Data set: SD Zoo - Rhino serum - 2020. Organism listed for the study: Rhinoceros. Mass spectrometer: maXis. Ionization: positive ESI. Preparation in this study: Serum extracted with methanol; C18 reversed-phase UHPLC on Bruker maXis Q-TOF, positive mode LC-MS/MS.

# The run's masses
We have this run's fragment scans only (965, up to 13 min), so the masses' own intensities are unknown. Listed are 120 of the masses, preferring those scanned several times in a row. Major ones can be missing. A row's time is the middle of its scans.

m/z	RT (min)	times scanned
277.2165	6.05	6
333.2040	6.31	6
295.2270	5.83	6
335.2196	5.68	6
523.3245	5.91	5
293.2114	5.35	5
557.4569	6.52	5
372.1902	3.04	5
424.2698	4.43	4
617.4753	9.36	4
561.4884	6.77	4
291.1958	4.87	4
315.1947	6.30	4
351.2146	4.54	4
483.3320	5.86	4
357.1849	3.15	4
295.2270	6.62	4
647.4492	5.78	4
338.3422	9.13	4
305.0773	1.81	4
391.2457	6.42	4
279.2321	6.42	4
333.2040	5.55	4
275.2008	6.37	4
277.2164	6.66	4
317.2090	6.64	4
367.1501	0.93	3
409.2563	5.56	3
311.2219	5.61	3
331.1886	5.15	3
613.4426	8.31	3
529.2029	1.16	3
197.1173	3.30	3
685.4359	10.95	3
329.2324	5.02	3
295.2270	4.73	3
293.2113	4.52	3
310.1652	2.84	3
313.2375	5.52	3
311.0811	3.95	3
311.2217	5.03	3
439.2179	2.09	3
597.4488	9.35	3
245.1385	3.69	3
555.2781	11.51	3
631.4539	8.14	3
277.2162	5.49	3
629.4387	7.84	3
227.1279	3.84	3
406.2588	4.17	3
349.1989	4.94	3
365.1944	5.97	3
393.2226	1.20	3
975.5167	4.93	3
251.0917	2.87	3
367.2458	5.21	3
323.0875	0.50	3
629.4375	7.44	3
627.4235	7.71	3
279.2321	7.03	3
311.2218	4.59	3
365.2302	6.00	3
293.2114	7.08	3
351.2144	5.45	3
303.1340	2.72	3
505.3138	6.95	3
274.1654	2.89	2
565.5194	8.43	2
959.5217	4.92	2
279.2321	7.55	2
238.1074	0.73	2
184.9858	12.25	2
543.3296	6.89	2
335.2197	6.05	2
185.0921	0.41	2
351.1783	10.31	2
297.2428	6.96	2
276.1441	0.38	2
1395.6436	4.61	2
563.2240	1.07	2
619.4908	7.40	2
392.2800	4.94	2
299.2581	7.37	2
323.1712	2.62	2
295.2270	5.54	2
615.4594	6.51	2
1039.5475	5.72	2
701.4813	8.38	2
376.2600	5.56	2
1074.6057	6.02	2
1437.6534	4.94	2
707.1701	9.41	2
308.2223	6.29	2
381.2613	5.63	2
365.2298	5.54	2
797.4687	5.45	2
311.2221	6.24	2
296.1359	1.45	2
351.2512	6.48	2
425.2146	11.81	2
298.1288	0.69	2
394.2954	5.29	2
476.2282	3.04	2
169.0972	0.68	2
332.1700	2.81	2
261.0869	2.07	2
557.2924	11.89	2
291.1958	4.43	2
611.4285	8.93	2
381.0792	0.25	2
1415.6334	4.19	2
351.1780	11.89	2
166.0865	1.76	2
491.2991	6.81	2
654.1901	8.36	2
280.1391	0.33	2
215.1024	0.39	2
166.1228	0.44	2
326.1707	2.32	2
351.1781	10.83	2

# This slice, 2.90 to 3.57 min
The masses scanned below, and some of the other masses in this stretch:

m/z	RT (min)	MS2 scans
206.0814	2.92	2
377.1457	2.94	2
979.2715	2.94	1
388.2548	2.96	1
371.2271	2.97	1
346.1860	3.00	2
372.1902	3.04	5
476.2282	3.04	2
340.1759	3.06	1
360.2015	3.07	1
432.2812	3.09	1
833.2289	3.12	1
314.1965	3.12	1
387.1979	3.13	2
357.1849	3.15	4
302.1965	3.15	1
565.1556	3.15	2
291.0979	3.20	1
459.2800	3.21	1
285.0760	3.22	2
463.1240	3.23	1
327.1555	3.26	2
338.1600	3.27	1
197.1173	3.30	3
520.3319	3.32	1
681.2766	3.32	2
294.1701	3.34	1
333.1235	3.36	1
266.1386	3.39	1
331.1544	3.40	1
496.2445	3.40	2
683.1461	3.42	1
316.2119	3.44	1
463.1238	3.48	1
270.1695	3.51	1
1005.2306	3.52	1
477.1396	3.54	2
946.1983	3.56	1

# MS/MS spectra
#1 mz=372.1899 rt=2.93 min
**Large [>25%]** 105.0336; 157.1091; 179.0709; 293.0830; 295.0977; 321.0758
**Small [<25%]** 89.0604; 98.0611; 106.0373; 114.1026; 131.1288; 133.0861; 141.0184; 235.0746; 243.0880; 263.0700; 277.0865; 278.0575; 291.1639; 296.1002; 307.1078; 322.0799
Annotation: Fragments with one fitting formula: 157.1091 C6H13N4O+, 141.0184 C6H5O4+, 133.0861 C6H13O3+, 114.1026 C5H12N3+.

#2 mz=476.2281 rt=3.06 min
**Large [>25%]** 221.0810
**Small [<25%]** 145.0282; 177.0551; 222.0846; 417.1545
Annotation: Best ion formula, uncertain: C25H34NO8+. Estimated probability 0.62.
Peak assignments:
- m/z 145.0282 C9H5O2+
- m/z 177.0551 C10H9O3+
- m/z 221.0810 C12H13O4+
- m/z 417.1545 C22H25O8+

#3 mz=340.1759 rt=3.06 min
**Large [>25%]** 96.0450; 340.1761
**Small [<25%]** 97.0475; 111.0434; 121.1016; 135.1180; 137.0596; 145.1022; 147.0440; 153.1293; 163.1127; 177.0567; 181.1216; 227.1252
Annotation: Ion formula C17H26NO6+; adduct and structure open. Estimated probability 0.91.
Peak assignments:
- m/z 96.0450 C5H6NO+
- m/z 111.0434 C6H7O2+
- m/z 121.1016 C9H13+
- m/z 135.1180 C10H15+
- m/z 137.0596 C8H9O2+
- m/z 145.1022 C11H13+
- m/z 147.0440 C9H7O2+
- m/z 163.1127 C11H15O+
- m/z 340.1761 precursor

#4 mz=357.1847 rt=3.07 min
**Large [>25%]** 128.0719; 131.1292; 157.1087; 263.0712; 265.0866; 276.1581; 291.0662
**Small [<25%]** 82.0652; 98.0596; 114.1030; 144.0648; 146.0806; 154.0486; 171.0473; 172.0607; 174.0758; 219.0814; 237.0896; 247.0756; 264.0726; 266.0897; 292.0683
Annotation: Fragments with one fitting formula: 172.0607 C7H10NO4+, 157.1087 C6H13N4O+, 131.1292 C5H15N4+, 114.1030 C5H12N3+, 82.0652 C5H8N+.

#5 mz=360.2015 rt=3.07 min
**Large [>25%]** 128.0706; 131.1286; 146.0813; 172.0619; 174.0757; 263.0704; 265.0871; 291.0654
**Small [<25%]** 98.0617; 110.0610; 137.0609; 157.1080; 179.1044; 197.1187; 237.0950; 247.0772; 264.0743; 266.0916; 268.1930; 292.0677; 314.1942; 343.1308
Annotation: Ion formula C17H30NO7+; adduct and structure open. A better scan would help confirm this.

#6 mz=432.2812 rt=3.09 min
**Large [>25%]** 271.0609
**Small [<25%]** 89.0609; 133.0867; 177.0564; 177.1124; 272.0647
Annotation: Best ion formula, uncertain: C18H42NO10+. A better scan would help confirm this. Some main peaks are unassigned, so the spectrum may be mixed.

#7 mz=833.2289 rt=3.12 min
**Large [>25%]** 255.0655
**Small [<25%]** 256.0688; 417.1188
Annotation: Ion formula C42H41O18+; adduct and structure open. Estimated probability 0.96.
Peak assignments:
- m/z 255.0655 C15H11O4+
- m/z 417.1188 C21H21O9+

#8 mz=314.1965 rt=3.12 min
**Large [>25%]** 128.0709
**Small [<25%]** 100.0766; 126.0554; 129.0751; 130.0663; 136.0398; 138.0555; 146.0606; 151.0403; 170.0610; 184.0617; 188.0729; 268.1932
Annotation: C16H28NO5+; most likely C16H27NO5 as [M+H]+. No structure assigned. Estimated probability 0.85.
Peak assignments:
- m/z 100.0766 C5H10NO+
- m/z 126.0554 C6H8NO2+
- m/z 128.0709 C6H10NO2+
- m/z 130.0663 C9H8N+
- m/z 136.0398 C7H6NO2+
- m/z 138.0555 C7H8NO2+
- m/z 146.0606 C9H8NO+
- m/z 151.0403 C8H7O3+
- m/z 170.0610 C11H8NO+
- m/z 184.0617 C8H10NO4+

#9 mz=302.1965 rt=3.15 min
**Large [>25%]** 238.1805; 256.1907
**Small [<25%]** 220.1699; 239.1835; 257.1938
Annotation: C15H28NO5+; most likely C15H27NO5 as [M+H]+. No structure assigned. Estimated probability 0.91.
Peak assignments:
- m/z 220.1699 C14H22NO+
- m/z 238.1805 C14H24NO2+
- m/z 256.1907 C14H26NO3+

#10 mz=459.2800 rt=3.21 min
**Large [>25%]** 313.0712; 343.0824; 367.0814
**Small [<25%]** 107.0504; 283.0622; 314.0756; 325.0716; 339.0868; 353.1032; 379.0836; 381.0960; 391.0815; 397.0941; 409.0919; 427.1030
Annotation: Ion formula C20H43O11+; adduct and structure open. A better scan would help confirm this. Some main peaks are unassigned, so the spectrum may be mixed.

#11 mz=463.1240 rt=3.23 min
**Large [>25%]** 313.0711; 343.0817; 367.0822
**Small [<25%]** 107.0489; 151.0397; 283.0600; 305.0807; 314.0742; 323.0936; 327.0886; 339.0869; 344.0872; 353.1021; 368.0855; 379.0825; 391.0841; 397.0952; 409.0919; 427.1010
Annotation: Ion formula C22H23O11+; adduct and structure open. Estimated probability 1.00. Likely class: Flavonoids.
Peak assignments:
- m/z 107.0489 C7H7O+
- m/z 151.0397 C8H7O3+
- m/z 283.0600 C16H11O5+
- m/z 305.0807 C19H13O4+
- m/z 313.0711 C17H13O6+
- m/z 339.0869 C19H15O6+
- m/z 343.0817 C18H15O7+
- m/z 353.1021 C20H17O6+
- m/z 367.0822 C20H15O7+
- m/z 379.0825 C21H15O7+
- m/z 409.0919 C22H17O8+

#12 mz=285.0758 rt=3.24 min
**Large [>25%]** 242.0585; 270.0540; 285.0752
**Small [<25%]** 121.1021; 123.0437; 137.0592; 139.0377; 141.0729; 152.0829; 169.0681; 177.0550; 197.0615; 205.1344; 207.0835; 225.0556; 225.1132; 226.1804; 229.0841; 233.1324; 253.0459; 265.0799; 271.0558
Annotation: C16H13O5+; most likely C16H12O5 as [M+H]+. No structure assigned.

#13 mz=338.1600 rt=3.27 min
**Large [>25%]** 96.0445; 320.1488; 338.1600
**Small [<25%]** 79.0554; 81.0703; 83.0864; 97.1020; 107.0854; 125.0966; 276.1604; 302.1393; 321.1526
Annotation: Ion formula C17H24NO6+; adduct and structure open.

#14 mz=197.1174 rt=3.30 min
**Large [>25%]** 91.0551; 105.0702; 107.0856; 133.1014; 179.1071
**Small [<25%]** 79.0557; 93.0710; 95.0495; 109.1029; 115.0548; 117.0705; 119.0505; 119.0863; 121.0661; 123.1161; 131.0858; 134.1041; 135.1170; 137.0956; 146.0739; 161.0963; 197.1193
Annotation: [M+H]+, C11H16O3, CC1(C)CC(O)CC2(C)OC(=O)C=C12, Loliolide [level 2] Stereochemistry is not determined. Compound class: Organoheterocyclic compounds > Benzofurans.
Peak assignments:
- m/z 91.0551 C7H7+
- m/z 93.0710 C7H9+
- m/z 95.0495 C6H7O+
- m/z 105.0702 C8H9+
- m/z 107.0856 C8H11+
- m/z 115.0548 C9H7+
- m/z 117.0705 C9H9+
- m/z 119.0863 C9H11+
- m/z 131.0858 C10H11+
- m/z 133.1014 C10H13+
- m/z 135.1170 C10H15+
- m/z 137.0956 C9H13O+
- m/z 161.0963 C11H13O+
- m/z 179.1071 C11H15O2+
- m/z 197.1193 precursor

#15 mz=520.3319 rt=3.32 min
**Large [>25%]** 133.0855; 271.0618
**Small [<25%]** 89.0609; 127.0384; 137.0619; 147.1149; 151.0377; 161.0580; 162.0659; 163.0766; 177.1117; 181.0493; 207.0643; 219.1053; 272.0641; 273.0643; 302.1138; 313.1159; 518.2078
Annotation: Ion formula C22H50NO12+; adduct and structure open. A better scan would help confirm this.

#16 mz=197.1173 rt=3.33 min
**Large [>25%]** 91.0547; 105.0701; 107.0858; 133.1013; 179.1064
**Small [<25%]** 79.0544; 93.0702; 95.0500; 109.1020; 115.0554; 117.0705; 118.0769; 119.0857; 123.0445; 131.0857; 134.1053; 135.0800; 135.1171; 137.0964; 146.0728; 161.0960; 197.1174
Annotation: Neutral formula C11H16O3 ([M+H]+); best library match Loliolide, SMILES CC1(C)CC(O)CC2(C)OC(=O)C=C12. A positional isomer or stereoisomer could give the same spectrum. Compound class: Benzofurans.
Peak assignments:
- m/z 79.0544 C6H7+
- m/z 91.0547 C7H7+
- m/z 93.0702 C7H9+
- m/z 95.0500 C6H7O+
- m/z 105.0701 C8H9+
- m/z 107.0858 C8H11+
- m/z 109.1020 C8H13+
- m/z 115.0554 C9H7+
- m/z 117.0705 C9H9+
- m/z 119.0857 C9H11+
- m/z 123.0445 C7H7O2+
- m/z 131.0857 C10H11+
- m/z 133.1013 C10H13+
- m/z 135.0800 C9H11O+
- m/z 135.1171 C10H15+
- m/z 137.0964 C9H13O+
- m/z 146.0728 C10H10O+•
- m/z 161.0960 C11H13O+
- m/z 179.1064 C11H15O2+
- m/z 197.1174 precursor

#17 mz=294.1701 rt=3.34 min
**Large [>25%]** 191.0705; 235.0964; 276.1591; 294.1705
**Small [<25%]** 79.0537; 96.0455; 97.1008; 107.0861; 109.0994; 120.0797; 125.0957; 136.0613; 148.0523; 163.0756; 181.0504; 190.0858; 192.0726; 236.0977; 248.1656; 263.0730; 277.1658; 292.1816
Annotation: [M]+ of C16H24NO4, probably COc1ccc(C=CC(=O)OCC[N+](C)(C)C)cc1OC. Estimated probability 0.80. Likely class: Cinnamic acids and derivatives.
Peak assignments:
- m/z 79.0537 C6H7+
- m/z 96.0455 C5H6NO+
- m/z 97.1008 C7H13+
- m/z 107.0861 C8H11+
- m/z 125.0957 C8H13O+
- m/z 136.0613 C4H10NO4+
- m/z 148.0523 C9H8O2+•
- m/z 163.0756 C10H11O2+ (*C=Cc1ccc(OC)c(OC)c1)
- m/z 181.0504 C9H9O4+
- m/z 190.0858 C11H12NO2+
- m/z 191.0705 C11H11O3+ (*C(=O)C=Cc1ccc(OC)c(OC)c1)
- m/z 235.0964 C13H15O4+ (*CCOC(=O)C=Cc1ccc(OC)c(OC)c1)
- m/z 248.1656 C15H22NO2+
- m/z 294.1705 precursor
Possible structures for C16H24NO4 [M]+ (probability):
- COc1ccc(C=CC(=O)OCC[N+](C)(C)C)cc1OC, p=80%
- none of these, p=20%

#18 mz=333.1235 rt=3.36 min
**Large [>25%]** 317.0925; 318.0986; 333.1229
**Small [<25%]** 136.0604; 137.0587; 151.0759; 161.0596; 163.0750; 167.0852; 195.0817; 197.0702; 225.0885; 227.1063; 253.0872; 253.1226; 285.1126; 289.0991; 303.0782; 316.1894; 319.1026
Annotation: C20H17N2O3+; most likely C20H16N2O3 as [M+H]+. No structure assigned. Estimated probability 0.83.
Peak assignments:
- m/z 151.0759 C9H11O2+
- m/z 161.0596 C10H9O2+
- m/z 163.0750 C10H11O2+
- m/z 167.0852 C13H11+
- m/z 195.0817 C14H11O+
- m/z 253.0872 C16H13O3+
- m/z 303.0782 C18H11N2O3+
- m/z 317.0925 C19H13N2O3+
- m/z 333.1229 precursor

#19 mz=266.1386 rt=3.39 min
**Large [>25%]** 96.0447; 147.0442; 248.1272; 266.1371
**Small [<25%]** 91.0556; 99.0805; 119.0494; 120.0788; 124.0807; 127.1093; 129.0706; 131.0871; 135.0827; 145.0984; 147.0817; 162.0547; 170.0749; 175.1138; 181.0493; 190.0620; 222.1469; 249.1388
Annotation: Fragments with one fitting formula: 129.0706 C10H9+, 99.0805 C6H11O+, 96.0447 C5H6NO+.

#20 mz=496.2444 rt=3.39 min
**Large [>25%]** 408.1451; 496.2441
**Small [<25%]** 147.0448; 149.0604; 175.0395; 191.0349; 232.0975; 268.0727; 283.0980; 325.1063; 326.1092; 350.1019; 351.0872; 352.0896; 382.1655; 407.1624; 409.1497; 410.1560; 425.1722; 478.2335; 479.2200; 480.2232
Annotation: C27H34N3O6+; most likely C27H33N3O6 as [M+H]+. No structure assigned. Estimated probability 0.95.
Peak assignments:
- m/z 147.0448 C9H7O2+
- m/z 149.0604 C9H9O2+
- m/z 175.0395 C10H7O3+
- m/z 191.0349 C10H7O4+
- m/z 232.0975 C13H14NO3+
- m/z 268.0727 C14H10N3O3+
- m/z 283.0980 C17H15O4+
- m/z 325.1063 C17H15N3O4+•
- m/z 351.0872 C20H15O6+
- m/z 382.1655 C22H24NO5+
- m/z 407.1624 C23H23N2O5+
- m/z 408.1451 C23H22NO6+
- m/z 425.1722 C23H25N2O6+
- m/z 478.2335 C27H32N3O5+
- m/z 479.2200 C27H31N2O6+
- m/z 496.2441 precursor
Possible structures for C27H33N3O6 [M+H]+ (probability):
- COc1ccc2cc1Oc1cc(cc(OC)c1O)C=CC(=O)NCCCCNCCCNC(=O)C=C2, p=7%
- COc1cc2ccc1Oc1cc(cc(OC)c1O)C=CC(=O)NCCCCNCCCNC(=O)C=C2 (in silico), p=5%
- COc1c2ccc(c1OC)Oc1cc(ccc1O)C=CC(=O)NCCCNCCCCNC(=O)C=C2, p=4%
- none of these, p=84%

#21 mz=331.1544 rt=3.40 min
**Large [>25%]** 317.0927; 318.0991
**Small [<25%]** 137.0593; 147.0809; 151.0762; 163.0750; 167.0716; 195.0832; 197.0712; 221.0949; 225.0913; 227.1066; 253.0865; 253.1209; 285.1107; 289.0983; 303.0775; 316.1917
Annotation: Best ion formula, uncertain: C19H23O5+. Some main peaks are unassigned, so the spectrum may be mixed.

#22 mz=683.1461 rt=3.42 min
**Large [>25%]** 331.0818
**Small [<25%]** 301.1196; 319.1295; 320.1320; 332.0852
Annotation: Ion formula C29H31O19+; adduct and structure open. Estimated probability 1.00. Likely class: Flavonoids.
Peak assignments:
- m/z 331.0818 C17H15O7+

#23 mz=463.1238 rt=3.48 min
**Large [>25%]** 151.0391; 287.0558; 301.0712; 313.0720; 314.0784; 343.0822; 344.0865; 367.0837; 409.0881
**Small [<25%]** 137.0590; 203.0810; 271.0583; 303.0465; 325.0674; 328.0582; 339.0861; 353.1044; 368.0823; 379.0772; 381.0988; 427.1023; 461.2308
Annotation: Ion formula C22H23O11+; adduct and structure open. A better scan would help confirm this. Estimated probability 0.96.
Peak assignments:
- m/z 151.0391 C8H7O3+
- m/z 287.0558 C15H11O6+
- m/z 301.0712 C16H13O6+
- m/z 313.0720 C17H13O6+
- m/z 314.0784 C17H14O6+•
- m/z 328.0582 C17H12O7+•
- m/z 343.0822 C18H15O7+
- m/z 381.0988 C21H17O7+
- m/z 427.1023 C22H19O9+

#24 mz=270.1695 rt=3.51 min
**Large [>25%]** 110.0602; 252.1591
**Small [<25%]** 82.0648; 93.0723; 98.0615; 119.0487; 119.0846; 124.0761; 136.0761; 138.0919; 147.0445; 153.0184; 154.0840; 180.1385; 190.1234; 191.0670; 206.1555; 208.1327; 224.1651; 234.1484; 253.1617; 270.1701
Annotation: Best ion formula, uncertain: C14H24NO4+.

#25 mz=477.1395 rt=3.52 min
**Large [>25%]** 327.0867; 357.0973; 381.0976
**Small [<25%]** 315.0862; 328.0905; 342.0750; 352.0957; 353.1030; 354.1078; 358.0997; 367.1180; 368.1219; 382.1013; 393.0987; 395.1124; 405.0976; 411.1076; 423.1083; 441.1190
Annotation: Likely COc1cc(-c2cc(=O)c3c(O)c(C4OC(CO)C(O)C(O)C4O)c(OC)cc3o2)ccc1O or a close isomer (C23H24O11, [M+H]+). Estimated probability 0.82.
Peak assignments:
- m/z 315.0862 C17H15O6+
- m/z 327.0867 C18H15O6+
- m/z 353.1030 C20H17O6+
- m/z 357.0973 C19H17O7+
- m/z 367.1180 C21H19O6+
- m/z 381.0976 C21H17O7+
- m/z 393.0987 C22H17O7+
- m/z 395.1124 C22H19O7+
- m/z 405.0976 C23H17O7+
- m/z 411.1076 C22H19O8+
- m/z 423.1083 C23H19O8+
- m/z 441.1190 C23H21O9+

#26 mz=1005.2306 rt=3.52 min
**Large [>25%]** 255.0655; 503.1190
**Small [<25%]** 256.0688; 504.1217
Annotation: Ion formula C48H45O24+; adduct and structure open. Estimated probability 0.95.
Peak assignments:
- m/z 255.0655 C15H11O4+
- m/z 503.1190 C24H23O12+

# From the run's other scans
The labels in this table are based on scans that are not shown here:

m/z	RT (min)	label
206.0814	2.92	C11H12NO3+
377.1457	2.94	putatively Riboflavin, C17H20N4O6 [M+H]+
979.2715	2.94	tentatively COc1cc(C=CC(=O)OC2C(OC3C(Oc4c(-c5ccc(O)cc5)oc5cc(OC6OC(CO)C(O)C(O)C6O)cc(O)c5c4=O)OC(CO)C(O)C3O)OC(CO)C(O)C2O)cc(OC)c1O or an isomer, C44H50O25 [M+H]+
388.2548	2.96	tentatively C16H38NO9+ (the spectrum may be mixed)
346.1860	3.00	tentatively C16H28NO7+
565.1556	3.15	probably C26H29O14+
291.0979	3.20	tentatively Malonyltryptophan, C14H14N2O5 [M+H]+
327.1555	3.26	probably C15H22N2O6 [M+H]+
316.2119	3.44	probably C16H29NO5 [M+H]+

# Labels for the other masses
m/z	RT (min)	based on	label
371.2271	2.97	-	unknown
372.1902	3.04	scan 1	unknown
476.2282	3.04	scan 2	tentatively C25H34NO8+
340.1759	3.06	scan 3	C17H26NO6+
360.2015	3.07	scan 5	probably C17H30NO7+
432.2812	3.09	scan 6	tentatively C18H42NO10+ (the spectrum may be mixed)
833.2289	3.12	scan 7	C42H41O18+
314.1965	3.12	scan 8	probably C16H27NO5 [M+H]+
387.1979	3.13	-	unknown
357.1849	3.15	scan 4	unknown
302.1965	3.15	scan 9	probably C15H27NO5 [M+H]+
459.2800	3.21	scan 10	probably C20H43O11+ (the spectrum may be mixed)
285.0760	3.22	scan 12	probably C16H12O5 [M+H]+
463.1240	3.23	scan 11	C22H23O11+
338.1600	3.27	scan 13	probably C17H24NO6+
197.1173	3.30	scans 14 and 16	putatively Loliolide, C11H16O3 [M+H]+
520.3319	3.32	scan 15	probably C22H50NO12+
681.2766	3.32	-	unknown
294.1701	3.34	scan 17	likely COc1ccc(C=CC(=O)OCC[N+](C)(C)C)cc1OC, C16H24NO4 [M]+
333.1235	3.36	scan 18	probably C20H16N2O3 [M+H]+
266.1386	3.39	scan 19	unknown
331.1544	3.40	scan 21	tentatively C19H23O5+ (the spectrum may be mixed)
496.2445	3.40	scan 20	probably C27H33N3O6 [M+H]+
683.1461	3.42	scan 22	C29H31O19+
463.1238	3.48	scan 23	probably C22H23O11+
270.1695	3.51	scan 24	tentatively C14H24NO4+
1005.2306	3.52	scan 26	C48H45O24+
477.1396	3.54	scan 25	likely COc1cc(-c2cc(=O)c3c(O)c(C4OC(CO)C(O)C(O)C4O)c(OC)cc3o2)ccc1O or an isomer, C23H24O11 [M+H]+
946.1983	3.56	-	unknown